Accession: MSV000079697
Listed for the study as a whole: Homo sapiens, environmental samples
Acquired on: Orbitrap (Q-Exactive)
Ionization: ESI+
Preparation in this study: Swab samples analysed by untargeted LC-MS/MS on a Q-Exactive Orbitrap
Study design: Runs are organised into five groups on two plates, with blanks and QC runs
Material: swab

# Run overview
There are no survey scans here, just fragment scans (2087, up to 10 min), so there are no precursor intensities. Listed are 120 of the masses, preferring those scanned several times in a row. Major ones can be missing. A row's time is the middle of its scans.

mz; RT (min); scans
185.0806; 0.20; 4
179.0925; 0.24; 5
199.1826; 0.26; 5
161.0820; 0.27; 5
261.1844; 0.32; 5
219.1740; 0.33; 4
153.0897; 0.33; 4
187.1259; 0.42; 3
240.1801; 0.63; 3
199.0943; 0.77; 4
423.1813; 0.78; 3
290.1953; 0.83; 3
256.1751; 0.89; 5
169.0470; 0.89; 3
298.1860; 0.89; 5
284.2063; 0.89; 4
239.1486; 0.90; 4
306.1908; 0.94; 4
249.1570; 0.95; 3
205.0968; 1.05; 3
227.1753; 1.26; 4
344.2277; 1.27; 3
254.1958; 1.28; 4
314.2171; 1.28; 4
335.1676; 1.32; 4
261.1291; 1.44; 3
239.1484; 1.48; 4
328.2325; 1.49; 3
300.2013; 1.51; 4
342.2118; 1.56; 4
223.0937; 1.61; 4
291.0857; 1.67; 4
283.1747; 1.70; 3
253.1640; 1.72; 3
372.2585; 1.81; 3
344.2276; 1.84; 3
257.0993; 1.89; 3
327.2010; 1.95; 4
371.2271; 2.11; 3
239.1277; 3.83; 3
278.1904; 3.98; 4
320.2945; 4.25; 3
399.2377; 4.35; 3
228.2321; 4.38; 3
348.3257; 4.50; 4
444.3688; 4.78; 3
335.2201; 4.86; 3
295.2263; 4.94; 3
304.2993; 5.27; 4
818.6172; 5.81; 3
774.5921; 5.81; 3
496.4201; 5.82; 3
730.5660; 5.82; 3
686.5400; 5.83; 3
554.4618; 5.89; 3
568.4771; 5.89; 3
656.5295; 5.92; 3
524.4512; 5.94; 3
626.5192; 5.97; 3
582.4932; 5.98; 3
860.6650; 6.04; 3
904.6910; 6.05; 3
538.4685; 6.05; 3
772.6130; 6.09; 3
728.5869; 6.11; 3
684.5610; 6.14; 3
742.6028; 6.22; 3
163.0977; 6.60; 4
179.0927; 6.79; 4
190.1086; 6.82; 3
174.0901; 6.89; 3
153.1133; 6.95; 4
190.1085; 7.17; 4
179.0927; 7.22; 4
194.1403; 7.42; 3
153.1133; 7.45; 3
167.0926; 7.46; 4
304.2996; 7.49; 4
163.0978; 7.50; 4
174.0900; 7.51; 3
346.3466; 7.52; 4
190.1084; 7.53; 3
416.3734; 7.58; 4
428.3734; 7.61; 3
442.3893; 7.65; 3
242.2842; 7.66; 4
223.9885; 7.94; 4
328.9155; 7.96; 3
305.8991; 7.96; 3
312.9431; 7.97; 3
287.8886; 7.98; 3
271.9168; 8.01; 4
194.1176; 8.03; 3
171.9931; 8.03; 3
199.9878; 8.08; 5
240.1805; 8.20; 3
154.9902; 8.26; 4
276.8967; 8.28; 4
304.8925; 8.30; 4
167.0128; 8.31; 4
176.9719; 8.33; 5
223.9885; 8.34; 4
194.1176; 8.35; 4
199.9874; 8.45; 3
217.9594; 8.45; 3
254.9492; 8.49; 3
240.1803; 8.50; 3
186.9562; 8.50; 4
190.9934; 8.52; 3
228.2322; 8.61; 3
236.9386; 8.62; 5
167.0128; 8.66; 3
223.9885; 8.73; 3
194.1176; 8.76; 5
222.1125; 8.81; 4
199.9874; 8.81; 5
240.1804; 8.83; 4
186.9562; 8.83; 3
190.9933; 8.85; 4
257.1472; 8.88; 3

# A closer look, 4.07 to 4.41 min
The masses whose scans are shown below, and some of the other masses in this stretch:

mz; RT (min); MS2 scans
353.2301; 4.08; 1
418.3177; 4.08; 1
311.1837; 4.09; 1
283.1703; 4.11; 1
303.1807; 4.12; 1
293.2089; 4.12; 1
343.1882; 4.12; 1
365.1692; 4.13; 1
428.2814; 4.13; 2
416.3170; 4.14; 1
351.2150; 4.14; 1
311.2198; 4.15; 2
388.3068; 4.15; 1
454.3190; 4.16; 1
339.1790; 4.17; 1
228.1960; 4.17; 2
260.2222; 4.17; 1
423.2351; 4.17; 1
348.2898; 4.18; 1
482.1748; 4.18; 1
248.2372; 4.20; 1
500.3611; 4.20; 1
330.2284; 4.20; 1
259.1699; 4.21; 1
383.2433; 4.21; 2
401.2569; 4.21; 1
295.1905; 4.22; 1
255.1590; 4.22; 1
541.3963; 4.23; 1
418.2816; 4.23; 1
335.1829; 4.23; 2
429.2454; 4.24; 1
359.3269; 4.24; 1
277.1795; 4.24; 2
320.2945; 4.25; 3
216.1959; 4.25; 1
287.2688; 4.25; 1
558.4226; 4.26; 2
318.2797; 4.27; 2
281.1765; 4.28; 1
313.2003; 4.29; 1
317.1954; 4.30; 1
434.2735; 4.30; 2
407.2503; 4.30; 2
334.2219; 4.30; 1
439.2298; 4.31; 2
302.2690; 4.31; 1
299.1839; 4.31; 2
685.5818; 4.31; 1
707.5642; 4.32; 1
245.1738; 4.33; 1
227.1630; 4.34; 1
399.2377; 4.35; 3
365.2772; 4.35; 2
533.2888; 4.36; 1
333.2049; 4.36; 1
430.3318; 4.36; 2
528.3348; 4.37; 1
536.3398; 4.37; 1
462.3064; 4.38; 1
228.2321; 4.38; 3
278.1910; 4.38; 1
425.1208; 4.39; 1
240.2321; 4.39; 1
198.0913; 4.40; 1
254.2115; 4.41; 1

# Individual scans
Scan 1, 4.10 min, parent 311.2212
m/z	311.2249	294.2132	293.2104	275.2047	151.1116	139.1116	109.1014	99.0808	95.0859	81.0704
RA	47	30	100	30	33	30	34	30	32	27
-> Composition C18H31O4+; not identified further. Estimated probability 1.00.
Peak assignments: 311.2249 C18H31O4+ precursor; 151.1116 C10H15O+; 139.1116 C9H15O+; 109.1014 C8H13+; 99.0808 C6H11O+; 95.0859 C7H11+; 81.0704 C6H9+

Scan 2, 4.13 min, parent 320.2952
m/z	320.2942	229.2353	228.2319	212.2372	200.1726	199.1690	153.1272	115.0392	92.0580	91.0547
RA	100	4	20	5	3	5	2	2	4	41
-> C21H38NO+; most likely C21H38NO as [M]+. No structure assigned. Estimated probability 0.83.
Possible structures for C21H38NO [M]+ (probability): benzyl-(2-hydroxydodecyl)-dimethylazanium, CCCCCCCCCCC(O)C[N+](C)(C)Cc1ccccc1, p=41%; not listed, p=59%
Peak assignments: 320.2942 C21H38NO+ precursor; 228.2319 C14H30NO+ (loss of C7H8); 212.2372 C14H30N+; 153.1272 C10H17O+; 91.0547 C7H7+

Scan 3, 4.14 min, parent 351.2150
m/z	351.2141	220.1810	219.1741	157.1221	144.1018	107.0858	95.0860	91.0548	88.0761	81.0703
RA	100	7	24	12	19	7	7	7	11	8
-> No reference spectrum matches. Formula: undetermined. Mass differences fit C5H8O4 to 219.1741. Small ions: 144.1018 C7H14NO2+, 107.0858 C8H11+, 95.0860 C7H11+, 91.0548 C7H7+, 88.0761 C4H10NO+, 81.0703 C6H9+. Possible markers: 91.0548 (benzyl or tropylium).

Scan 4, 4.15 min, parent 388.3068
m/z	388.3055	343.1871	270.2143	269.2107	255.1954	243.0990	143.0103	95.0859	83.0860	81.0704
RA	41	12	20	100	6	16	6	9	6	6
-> Ion formula probably C21H42NO5+. Estimated probability 0.61.
Peak assignments: 388.3055 C21H42NO5+ precursor; 269.2107 C16H29O3+; 255.1954 C15H27O3+; 95.0859 C7H11+; 83.0860 C6H11+; 81.0704 C6H9+

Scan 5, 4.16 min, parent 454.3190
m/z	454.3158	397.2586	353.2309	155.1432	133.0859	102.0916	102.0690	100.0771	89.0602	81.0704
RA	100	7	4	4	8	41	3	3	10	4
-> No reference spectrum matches. Formula: undetermined. Small ions: 155.1432 C10H19O+, 102.0916 C5H12NO+, 89.0602 C4H9O2+, 81.0704 C6H9+. Possible markers: 89.0602 (polyethylene glycol unit).

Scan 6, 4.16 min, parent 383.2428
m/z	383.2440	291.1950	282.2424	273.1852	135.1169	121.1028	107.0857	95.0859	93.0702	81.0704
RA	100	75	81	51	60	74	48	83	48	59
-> A weak lead: MG 18:3;O3, C21H36O7, [M+H-H2O]+. Estimated probability 0.50.
Peak assignments: 383.2440 C21H35O6+ precursor; 291.1950 C18H27O3+ (loss of C3H8O3); 273.1852 C18H25O2+; 135.1169 C10H15+; 107.0857 C8H11+; 95.0859 C7H11+; 93.0702 C7H9+; 81.0704 C6H9+

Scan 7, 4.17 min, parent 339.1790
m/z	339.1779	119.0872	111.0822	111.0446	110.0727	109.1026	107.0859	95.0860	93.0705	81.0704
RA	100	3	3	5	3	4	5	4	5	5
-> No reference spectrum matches. Tentative formulas, best first: C18H27O6+ 0.21. Small ions: 111.0446 C6H7O2+, 107.0859 C8H11+, 95.0860 C7H11+, 93.0705 C7H9+, 81.0704 C6H9+.

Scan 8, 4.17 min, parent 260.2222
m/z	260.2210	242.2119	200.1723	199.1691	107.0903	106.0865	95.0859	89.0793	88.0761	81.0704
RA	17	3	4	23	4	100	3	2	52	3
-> Likely N,N-bis(2-hydroxyethyl)decanamide, CCCCCCCCCC(=O)N(CCO)CCO (C14H29NO3, [M+H]+). Estimated probability 0.77.
Possible structures for C14H29NO3 [M+H]+ (probability): N,N-bis(2-hydroxyethyl)decanamide, CCCCCCCCCC(=O)N(CCO)CCO, p=77%; not listed, p=23%
Peak assignments: 260.2210 C14H30NO3+ precursor; 199.1691 C12H23O2+ (loss of C2H7NO); 106.0865 C4H12NO2+ from *N(CCO)CCO; 88.0761 C4H10NO+

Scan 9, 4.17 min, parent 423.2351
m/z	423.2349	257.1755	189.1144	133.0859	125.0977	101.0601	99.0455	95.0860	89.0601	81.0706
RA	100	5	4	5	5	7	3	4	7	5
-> C21H36NaO7+; most likely C21H36O7 as [M+Na]+. No structure assigned. This ion alone may not settle the call. Estimated probability 0.71.
Peak assignments: 423.2349 C21H36NaO7+ precursor; 257.1755 C14H25O4+; 101.0601 C5H9O2+; 95.0860 C7H11+; 89.0601 C4H9O2+; 81.0706 C6H9+

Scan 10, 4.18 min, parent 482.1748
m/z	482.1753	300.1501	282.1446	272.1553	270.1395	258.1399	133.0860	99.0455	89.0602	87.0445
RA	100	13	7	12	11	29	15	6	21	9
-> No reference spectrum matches. Formula: undetermined. Small ions: 89.0602 C4H9O2+, 87.0445 C4H7O2+. Possible markers: 89.0602 (polyethylene glycol unit).

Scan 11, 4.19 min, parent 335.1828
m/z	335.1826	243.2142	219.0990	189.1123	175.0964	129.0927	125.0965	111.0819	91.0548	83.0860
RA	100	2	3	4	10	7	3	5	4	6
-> Ion formula probably C17H28NaO5+. This scan alone may not settle the call.

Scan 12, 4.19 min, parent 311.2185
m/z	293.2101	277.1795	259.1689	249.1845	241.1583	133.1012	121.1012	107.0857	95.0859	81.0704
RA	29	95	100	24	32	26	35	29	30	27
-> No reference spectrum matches. Formula: undetermined. Small ions: 107.0857 C8H11+, 95.0859 C7H11+, 81.0704 C6H9+.

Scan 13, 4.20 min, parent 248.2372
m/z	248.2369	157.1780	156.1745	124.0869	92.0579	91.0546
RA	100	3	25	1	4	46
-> Likely Benzyl-dimethyl-octylammonium, CCCCCCCC[N+](C)(C)Cc1ccccc1 (C17H30N, [M]+). Estimated probability 0.75.
Possible structures for C17H30N [M]+ (probability): Benzyl-dimethyl-octylammonium, CCCCCCCC[N+](C)(C)Cc1ccccc1, p=75%; not listed, p=25%
Peak assignments: 248.2369 C17H30N+ precursor; 156.1745 C10H22N+ (loss of C7H8); 91.0546 C7H7+ benzyl/tropylium

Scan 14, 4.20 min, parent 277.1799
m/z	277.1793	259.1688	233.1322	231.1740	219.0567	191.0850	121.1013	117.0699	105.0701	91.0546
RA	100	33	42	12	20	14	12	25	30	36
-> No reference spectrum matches. Formula: undetermined. Small ions: 121.1013 C9H13+, 117.0699 C9H9+, 105.0701 C8H9+, 91.0546 C7H7+. Possible markers: 91.0546 (benzyl or tropylium).

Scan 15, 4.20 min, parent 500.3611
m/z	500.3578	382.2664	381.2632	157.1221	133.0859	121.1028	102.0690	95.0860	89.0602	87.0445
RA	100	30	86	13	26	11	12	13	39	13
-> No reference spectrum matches. Formula: undetermined. Small ions: 95.0860 C7H11+, 89.0602 C4H9O2+, 87.0445 C4H7O2+. Possible markers: 89.0602 (polyethylene glycol unit).

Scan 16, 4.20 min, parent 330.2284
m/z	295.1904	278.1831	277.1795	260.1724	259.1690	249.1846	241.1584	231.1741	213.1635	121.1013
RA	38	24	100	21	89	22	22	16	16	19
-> C17H32NO5+; most likely C17H28O5 as [M+NH4]+. No structure assigned. Estimated probability 0.86.
Peak assignments: 295.1904 C17H27O4+ (loss of H2O + NH3); 277.1795 C17H25O3+ (loss of 2 H2O + NH3); 259.1690 C17H23O2+; 249.1846 C16H25O2+; 241.1584 C17H21O+; 231.1741 C16H23O+; 213.1635 C16H21+; 121.1013 C9H13+

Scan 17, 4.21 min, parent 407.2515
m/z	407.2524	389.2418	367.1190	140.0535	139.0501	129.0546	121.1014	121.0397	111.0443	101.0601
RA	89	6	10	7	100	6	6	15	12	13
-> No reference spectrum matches. Formula: undetermined. Small ions: 139.0501 C6H7N2O2+, 129.0546 C6H9O3+, 121.1014 C9H13+, 111.0443 C6H7O2+, 101.0601 C5H9O2+.

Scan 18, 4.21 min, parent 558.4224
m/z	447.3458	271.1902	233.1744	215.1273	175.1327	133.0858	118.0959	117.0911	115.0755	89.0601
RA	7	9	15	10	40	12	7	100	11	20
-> [M+NH4]+ of C27H56O10; a weak lead is PPG (9), CC(O)COC(C)COC(C)COC(C)COC(C)COC(C)COC(C)COC(C)COC(C)CO or something close to it. Estimated probability 0.59.
Possible structures for C27H56O10 [M+NH4]+ (probability): PPG (9), CC(O)COC(C)COC(C)COC(C)COC(C)COC(C)COC(C)COC(C)COC(C)CO, p=35%; not listed, p=65%
Peak assignments: 271.1902 C15H27O4+; 233.1744 C12H25O4+; 215.1273 C11H19O4+; 175.1327 C9H19O3+; 117.0911 C6H13O2+; 115.0755 C6H11O2+; 89.0601 C4H9O2+

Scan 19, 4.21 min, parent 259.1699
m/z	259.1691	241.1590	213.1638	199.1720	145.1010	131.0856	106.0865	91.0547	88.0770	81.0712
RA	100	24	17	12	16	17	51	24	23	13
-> Ion formula probably C17H23O2+.

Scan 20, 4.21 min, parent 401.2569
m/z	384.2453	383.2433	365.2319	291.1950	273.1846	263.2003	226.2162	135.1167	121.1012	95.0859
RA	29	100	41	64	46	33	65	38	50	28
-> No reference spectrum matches. Formula: undetermined. Small ions: 135.1167 C10H15+, 121.1012 C9H13+, 95.0859 C7H11+.

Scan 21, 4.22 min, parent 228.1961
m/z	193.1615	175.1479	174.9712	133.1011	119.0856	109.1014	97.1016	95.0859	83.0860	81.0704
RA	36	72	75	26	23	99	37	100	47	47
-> [M+H]+ of C13H25NO2; a weak lead is 13-aminotridec-8-enoic acid, NCCCCC=CCCCCCCC(=O)O or something close to it. Estimated probability 0.65.
Peak assignments: 175.1479 C13H19+ (loss of 2 H2O + NH3); 119.0856 C9H11+; 109.1014 C8H13+; 97.1016 C7H13+; 95.0859 C7H11+; 83.0860 C6H11+; 81.0704 C6H9+

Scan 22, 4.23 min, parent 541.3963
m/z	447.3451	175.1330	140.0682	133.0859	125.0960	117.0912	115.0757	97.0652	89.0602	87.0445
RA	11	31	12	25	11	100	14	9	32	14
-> Comes out with scan 18, and the two masses fit one molecule, C27H56O10, as [M+NH4]+ there and [M+H]+ here. [M+H]+ of C27H56O10; a weak lead is PPG (9), CC(O)COC(C)COC(C)COC(C)COC(C)COC(C)COC(C)COC(C)COC(C)CO or something close to it. Estimated probability 0.66.
Possible structures for C27H56O10 [M+H]+ (probability): PPG (9), CC(O)COC(C)COC(C)COC(C)COC(C)COC(C)COC(C)COC(C)COC(C)CO, p=32%; not listed, p=68%
Peak assignments: 175.1330 C9H19O3+; 125.0960 C8H13O+; 117.0912 C6H13O2+; 115.0757 C6H11O2+; 97.0652 C6H9O+; 89.0602 C4H9O2+; 87.0445 C4H7O2+

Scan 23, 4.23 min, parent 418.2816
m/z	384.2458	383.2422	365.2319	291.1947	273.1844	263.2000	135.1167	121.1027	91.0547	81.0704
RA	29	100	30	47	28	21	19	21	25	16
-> A weak lead: MG 18:3;O3, C21H36O7, [M+NH4]+. Estimated probability 0.55.
Peak assignments: 383.2422 C21H35O6+ (loss of H2O + NH3); 365.2319 C21H33O5+ (loss of 2 H2O + NH3); 273.1844 C18H25O2+; 135.1167 C10H15+; 91.0547 C7H7+; 81.0704 C6H9+

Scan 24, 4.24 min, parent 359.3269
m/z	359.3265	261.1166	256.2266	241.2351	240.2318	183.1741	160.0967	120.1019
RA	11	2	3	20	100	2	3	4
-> [M]+ of C20H43N2O3; probably CCCCCCCCCCCC(=O)NCCC[N+](C)(C)CC(O)CO or a near isomer. Estimated probability 0.72.
Peak assignments: 359.3265 C20H43N2O3+ precursor; 240.2318 C15H30NO+

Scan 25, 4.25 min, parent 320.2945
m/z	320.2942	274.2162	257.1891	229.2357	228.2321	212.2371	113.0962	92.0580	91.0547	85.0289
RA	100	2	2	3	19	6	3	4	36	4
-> C21H38NO+; most likely C21H38NO as [M]+. No structure assigned. Estimated probability 0.80.
Possible structures for C21H38NO [M]+ (probability): benzyl-(2-hydroxydodecyl)-dimethylazanium, CCCCCCCCCCC(O)C[N+](C)(C)Cc1ccccc1, p=9%; benzyl-(12-hydroxydodecyl)-dimethylazanium, C[N+](C)(CCCCCCCCCCCCO)Cc1ccccc1, p=5%; not listed, p=86%
Peak assignments: 320.2942 C21H38NO+ precursor; 228.2321 C14H30NO+ (loss of C7H8); 212.2371 C14H30N+; 113.0962 C7H13O+; 91.0547 C7H7+

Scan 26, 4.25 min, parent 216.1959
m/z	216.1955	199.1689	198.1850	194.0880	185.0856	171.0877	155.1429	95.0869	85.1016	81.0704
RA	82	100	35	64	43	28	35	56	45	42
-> Composition C12H26NO2+; not identified further. This scan alone may not settle the call.

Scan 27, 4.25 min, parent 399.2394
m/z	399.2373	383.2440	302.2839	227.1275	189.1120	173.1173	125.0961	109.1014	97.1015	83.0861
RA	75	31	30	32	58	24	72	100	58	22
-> C21H35O7+; most likely C21H34O7 as [M+H]+. No structure assigned. Estimated probability 0.71.
Peak assignments: 399.2373 C21H35O7+ precursor; 227.1275 C12H19O4+; 189.1120 C9H17O4+; 173.1173 C9H17O3+; 125.0961 C8H13O+; 109.1014 C8H13+; 97.1015 C7H13+; 83.0861 C6H11+

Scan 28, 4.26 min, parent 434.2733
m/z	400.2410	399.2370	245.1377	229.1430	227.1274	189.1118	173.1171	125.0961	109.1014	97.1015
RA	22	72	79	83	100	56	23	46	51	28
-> C21H40NO8+; most likely C21H36O8 as [M+NH4]+. No structure assigned. Estimated probability 0.98.
Peak assignments: 399.2370 C21H35O7+ (loss of H2O + NH3); 229.1430 C12H21O4+; 227.1274 C12H19O4+; 189.1118 C9H17O4+; 173.1171 C9H17O3+; 125.0961 C8H13O+; 109.1014 C8H13+; 97.1015 C7H13+

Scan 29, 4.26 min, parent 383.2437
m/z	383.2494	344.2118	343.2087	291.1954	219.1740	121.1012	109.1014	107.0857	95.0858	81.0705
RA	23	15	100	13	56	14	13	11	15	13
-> Ion formula probably C21H35O6+. This scan alone may not settle the call. Estimated probability 0.69.
Peak assignments: 291.1954 C18H27O3+ (loss of C3H8O3); 219.1740 C15H23O+; 121.1012 C9H13+; 109.1014 C8H13+; 107.0857 C8H11+; 95.0858 C7H11+; 81.0705 C6H9+

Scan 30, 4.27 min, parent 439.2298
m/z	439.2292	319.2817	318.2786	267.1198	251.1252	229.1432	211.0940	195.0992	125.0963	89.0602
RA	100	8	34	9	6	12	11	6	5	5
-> Comes out with scan 28, and the two masses fit one molecule, C21H36O8, as [M+NH4]+ there and [M+Na]+ here. That would make the ion C21H36NaO8+.
Peak assignments: 439.2292 C21H36NaO8+ precursor; 267.1198 C12H20NaO5+; 251.1252 C12H20NaO4+; 229.1432 C12H21O4+; 211.0940 C9H16NaO4+; 195.0992 C9H16NaO3+; 125.0963 C8H13O+; 89.0602 C4H9O2+

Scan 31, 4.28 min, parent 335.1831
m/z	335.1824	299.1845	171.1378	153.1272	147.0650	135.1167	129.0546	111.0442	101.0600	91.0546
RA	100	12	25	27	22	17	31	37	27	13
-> Comes out with scan 16, and together they fit one molecule, C17H28O5, as [M+NH4]+ there and [M+Na]+ here. That would make the ion C17H28NaO5+.
Peak assignments: 335.1824 C17H28NaO5+ precursor; 171.1378 C10H19O2+; 153.1272 C10H17O+; 147.0650 C6H11O4+; 135.1167 C10H15+; 129.0546 C6H9O3+; 111.0442 C6H7O2+; 101.0600 C5H9O2+; 91.0546 C7H7+

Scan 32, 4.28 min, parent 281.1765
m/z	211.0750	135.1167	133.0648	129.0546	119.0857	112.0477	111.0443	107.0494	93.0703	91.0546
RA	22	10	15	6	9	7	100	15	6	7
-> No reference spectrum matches. Formula: undetermined. Small ions: 135.1167 C10H15+, 129.0546 C6H9O3+, 119.0857 C9H11+, 111.0443 C6H7O2+, 107.0494 C7H7O+, 93.0703 C7H9+, 91.0546 C7H7+.

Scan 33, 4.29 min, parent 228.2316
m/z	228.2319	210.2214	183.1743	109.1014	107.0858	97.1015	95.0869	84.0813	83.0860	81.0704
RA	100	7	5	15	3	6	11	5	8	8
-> C14H30NO+; most likely C14H29NO as [M+H]+. No structure assigned. Estimated probability 0.79.
Peak assignments: 228.2319 C14H30NO+ precursor; 210.2214 C14H28N+ (loss of H2O); 183.1743 C12H23O+ (loss of C2H7N); 109.1014 C8H13+; 107.0858 C8H11+; 97.1015 C7H13+; 84.0813 C5H10N+; 83.0860 C6H11+; 81.0704 C6H9+

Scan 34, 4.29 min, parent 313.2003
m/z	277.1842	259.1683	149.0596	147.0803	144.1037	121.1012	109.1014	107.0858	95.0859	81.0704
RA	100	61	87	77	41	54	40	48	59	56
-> C17H29O5+; most likely C17H28O5 as [M+H]+. No structure assigned. Estimated probability 0.71.
Peak assignments: 149.0596 C9H9O2+; 147.0803 C10H11O+; 121.1012 C9H13+; 109.1014 C8H13+; 107.0858 C8H11+; 95.0859 C7H11+; 81.0704 C6H9+

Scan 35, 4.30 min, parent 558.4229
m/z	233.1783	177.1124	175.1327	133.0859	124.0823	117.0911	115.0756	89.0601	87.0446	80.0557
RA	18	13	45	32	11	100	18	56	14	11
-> C27H60NO10+; most likely C27H56O10 as [M+NH4]+. No structure assigned. This scan alone may not settle the call. Estimated probability 0.82.
Possible structures for C27H56O10 [M+NH4]+ (probability): PPG (9), CC(O)COC(C)COC(C)COC(C)COC(C)COC(C)COC(C)COC(C)COC(C)CO, p=14%; not listed, p=86%
Peak assignments: 233.1783 C15H23NO+•; 175.1327 C9H19O3+; 117.0911 C6H13O2+; 115.0756 C6H11O2+; 89.0601 C4H9O2+; 87.0446 C4H7O2+

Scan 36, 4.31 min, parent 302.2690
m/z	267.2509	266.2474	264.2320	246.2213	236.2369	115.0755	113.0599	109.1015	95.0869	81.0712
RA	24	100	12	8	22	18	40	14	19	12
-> C17H36NO3+; most likely C17H35NO3 as [M+H]+. No structure assigned. Estimated probability 0.75.
Peak assignments: 266.2474 C17H32NO+ (loss of 2 H2O); 236.2369 C16H30N+; 115.0755 C6H11O2+; 113.0599 C6H9O2+; 109.1015 C8H13+

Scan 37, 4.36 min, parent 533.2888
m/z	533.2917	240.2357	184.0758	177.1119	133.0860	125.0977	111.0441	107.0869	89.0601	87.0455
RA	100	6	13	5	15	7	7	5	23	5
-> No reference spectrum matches. Formula: undetermined. Small ions: 111.0441 C6H7O2+, 89.0601 C4H9O2+. Possible markers: 89.0601 (polyethylene glycol unit).

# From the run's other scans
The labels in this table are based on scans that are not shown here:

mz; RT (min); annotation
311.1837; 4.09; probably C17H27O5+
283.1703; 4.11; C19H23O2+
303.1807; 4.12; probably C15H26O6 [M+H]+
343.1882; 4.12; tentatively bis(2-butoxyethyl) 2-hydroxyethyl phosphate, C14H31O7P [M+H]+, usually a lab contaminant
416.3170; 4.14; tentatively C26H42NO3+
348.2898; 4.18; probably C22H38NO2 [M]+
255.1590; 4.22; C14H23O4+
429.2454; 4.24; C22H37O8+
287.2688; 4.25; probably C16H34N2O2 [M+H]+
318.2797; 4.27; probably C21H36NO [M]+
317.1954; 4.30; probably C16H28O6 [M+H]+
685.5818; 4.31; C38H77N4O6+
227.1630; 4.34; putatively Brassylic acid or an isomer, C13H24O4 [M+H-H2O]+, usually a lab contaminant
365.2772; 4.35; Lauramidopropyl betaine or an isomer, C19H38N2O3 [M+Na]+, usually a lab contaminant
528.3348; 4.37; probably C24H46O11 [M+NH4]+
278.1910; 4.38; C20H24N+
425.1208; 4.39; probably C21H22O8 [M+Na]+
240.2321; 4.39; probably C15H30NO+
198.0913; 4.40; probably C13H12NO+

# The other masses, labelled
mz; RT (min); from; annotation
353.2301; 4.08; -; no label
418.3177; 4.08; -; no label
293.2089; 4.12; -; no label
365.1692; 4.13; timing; probably [M+Na]+ of the molecule that gives 343.1882 (tentatively bis(2-butoxyethyl) 2-hydroxyethyl phosphate), usually a lab contaminant
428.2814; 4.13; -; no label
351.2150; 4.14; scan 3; no label
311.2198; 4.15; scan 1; C18H31O4+
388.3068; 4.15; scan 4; tentatively C21H42NO5+
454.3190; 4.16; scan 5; no label
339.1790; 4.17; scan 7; no label
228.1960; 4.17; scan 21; tentatively 13-aminotridec-8-enoic acid or an isomer, C13H25NO2 [M+H]+
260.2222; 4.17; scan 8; likely N,N-bis(2-hydroxyethyl)decanamide, C14H29NO3 [M+H]+, usually a lab contaminant
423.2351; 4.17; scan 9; probably C21H36O7 [M+Na]+
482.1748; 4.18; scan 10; no label
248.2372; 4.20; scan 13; likely Benzyl-dimethyl-octylammonium, C17H30N [M]+, usually a lab contaminant
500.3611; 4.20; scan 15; no label
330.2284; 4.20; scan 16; probably C17H28O5 [M+NH4]+
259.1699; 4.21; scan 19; tentatively C17H23O2+
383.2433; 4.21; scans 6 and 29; tentatively MG 18:3;O3, C21H36O7 [M+H-H2O]+
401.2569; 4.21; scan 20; no label
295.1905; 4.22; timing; probably [M+H-H2O]+ of the molecule that gives 313.2003 (C17H28O5)
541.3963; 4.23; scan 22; tentatively PPG (9) or an isomer, C27H56O10 [M+H]+, usually a lab contaminant
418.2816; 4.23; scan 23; tentatively MG 18:3;O3, C21H36O7 [M+NH4]+
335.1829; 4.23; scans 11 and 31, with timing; probably [M+Na]+ of the molecule that gives 313.2003 (C17H28O5)
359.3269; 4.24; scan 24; likely CCCCCCCCCCCC(=O)NCCC[N+](C)(C)CC(O)CO or an isomer, C20H43N2O3 [M]+, usually a lab contaminant
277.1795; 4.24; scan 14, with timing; probably [M+H-2H2O]+ of the molecule that gives 313.2003 (C17H28O5)
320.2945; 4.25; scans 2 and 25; probably C21H38NO [M]+
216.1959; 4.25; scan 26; probably C12H26NO2+
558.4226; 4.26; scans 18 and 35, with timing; probably [M+NH4]+ of the molecule that gives 541.3963 (tentatively PPG (9) or an isomer), usually a lab contaminant
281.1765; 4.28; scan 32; no label
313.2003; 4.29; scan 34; probably C17H28O5 [M+H]+
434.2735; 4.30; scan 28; probably C21H36O8 [M+NH4]+
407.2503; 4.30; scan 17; no label
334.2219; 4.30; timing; probably [M+NH4]+ of the molecule that gives 317.1954 (C16H28O6)
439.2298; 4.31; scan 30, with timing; probably [M+Na]+ of the molecule that gives 434.2735 (C21H36O8)
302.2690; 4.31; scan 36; probably C17H35NO3 [M+H]+
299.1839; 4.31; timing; probably [M+H-H2O]+ of the molecule that gives 317.1954 (C16H28O6)
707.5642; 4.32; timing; probably [2M+Na]+ of the molecule that gives 365.2772 (Lauramidopropyl betaine or an isomer), usually a lab contaminant
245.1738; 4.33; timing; probably [M+H]+ of the molecule that gives 227.1630 (putatively Brassylic acid or an isomer), usually a lab contaminant
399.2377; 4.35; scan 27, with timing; probably [M+H-H2O]+ of the molecule that gives 434.2735 (C21H36O8)
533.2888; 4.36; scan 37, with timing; probably [M+Na]+ of the molecule that gives 528.3348 (C24H46O11)
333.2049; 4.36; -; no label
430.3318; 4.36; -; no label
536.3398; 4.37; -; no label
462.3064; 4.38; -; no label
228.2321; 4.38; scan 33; probably C14H29NO [M+H]+
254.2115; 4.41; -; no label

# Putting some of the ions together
- At 4.12 min, 2 masses probably come from one molecule, tentatively bis(2-butoxyethyl) 2-hydroxyethyl phosphate (C14H31O7P), usually a lab contaminant: 343.1882 [M+H]+ and 365.1692 [M+Na]+.
- At 4.23 min, 2 masses probably come from one molecule, tentatively PPG (9) or an isomer (C27H56O10), usually a lab contaminant: 541.3963 [M+H]+ and 558.4226 [M+NH4]+.
- At 4.29 min, 4 masses probably come from one molecule, C17H28O5: 313.2003 [M+H]+, 335.1829 [M+Na]+, 295.1905 [M+H-H2O]+ and 277.1795 [M+H-2H2O]+.
- At 4.30 min, 3 masses probably come from one molecule, C16H28O6: 317.1954 [M+H]+, 334.2219 [M+NH4]+ and 299.1839 [M+H-H2O]+.
- At 4.30 min, 3 masses probably come from one molecule, C21H36O8: 434.2735 [M+NH4]+, 439.2298 [M+Na]+ and 399.2377 [M+H-H2O]+.
- At 4.34 min, 2 masses probably come from one molecule, putatively Brassylic acid or an isomer (C13H24O4), usually a lab contaminant: 227.1630 [M+H-H2O]+ and 245.1738 [M+H]+.
- At 4.35 min, 2 masses probably come from one molecule, Lauramidopropyl betaine or an isomer (C19H38N2O3), usually a lab contaminant: 365.2772 [M+Na]+ and 707.5642 [2M+Na]+.
- At 4.37 min, 2 masses probably come from one molecule, C24H46O11: 528.3348 [M+NH4]+ and 533.2888 [M+Na]+.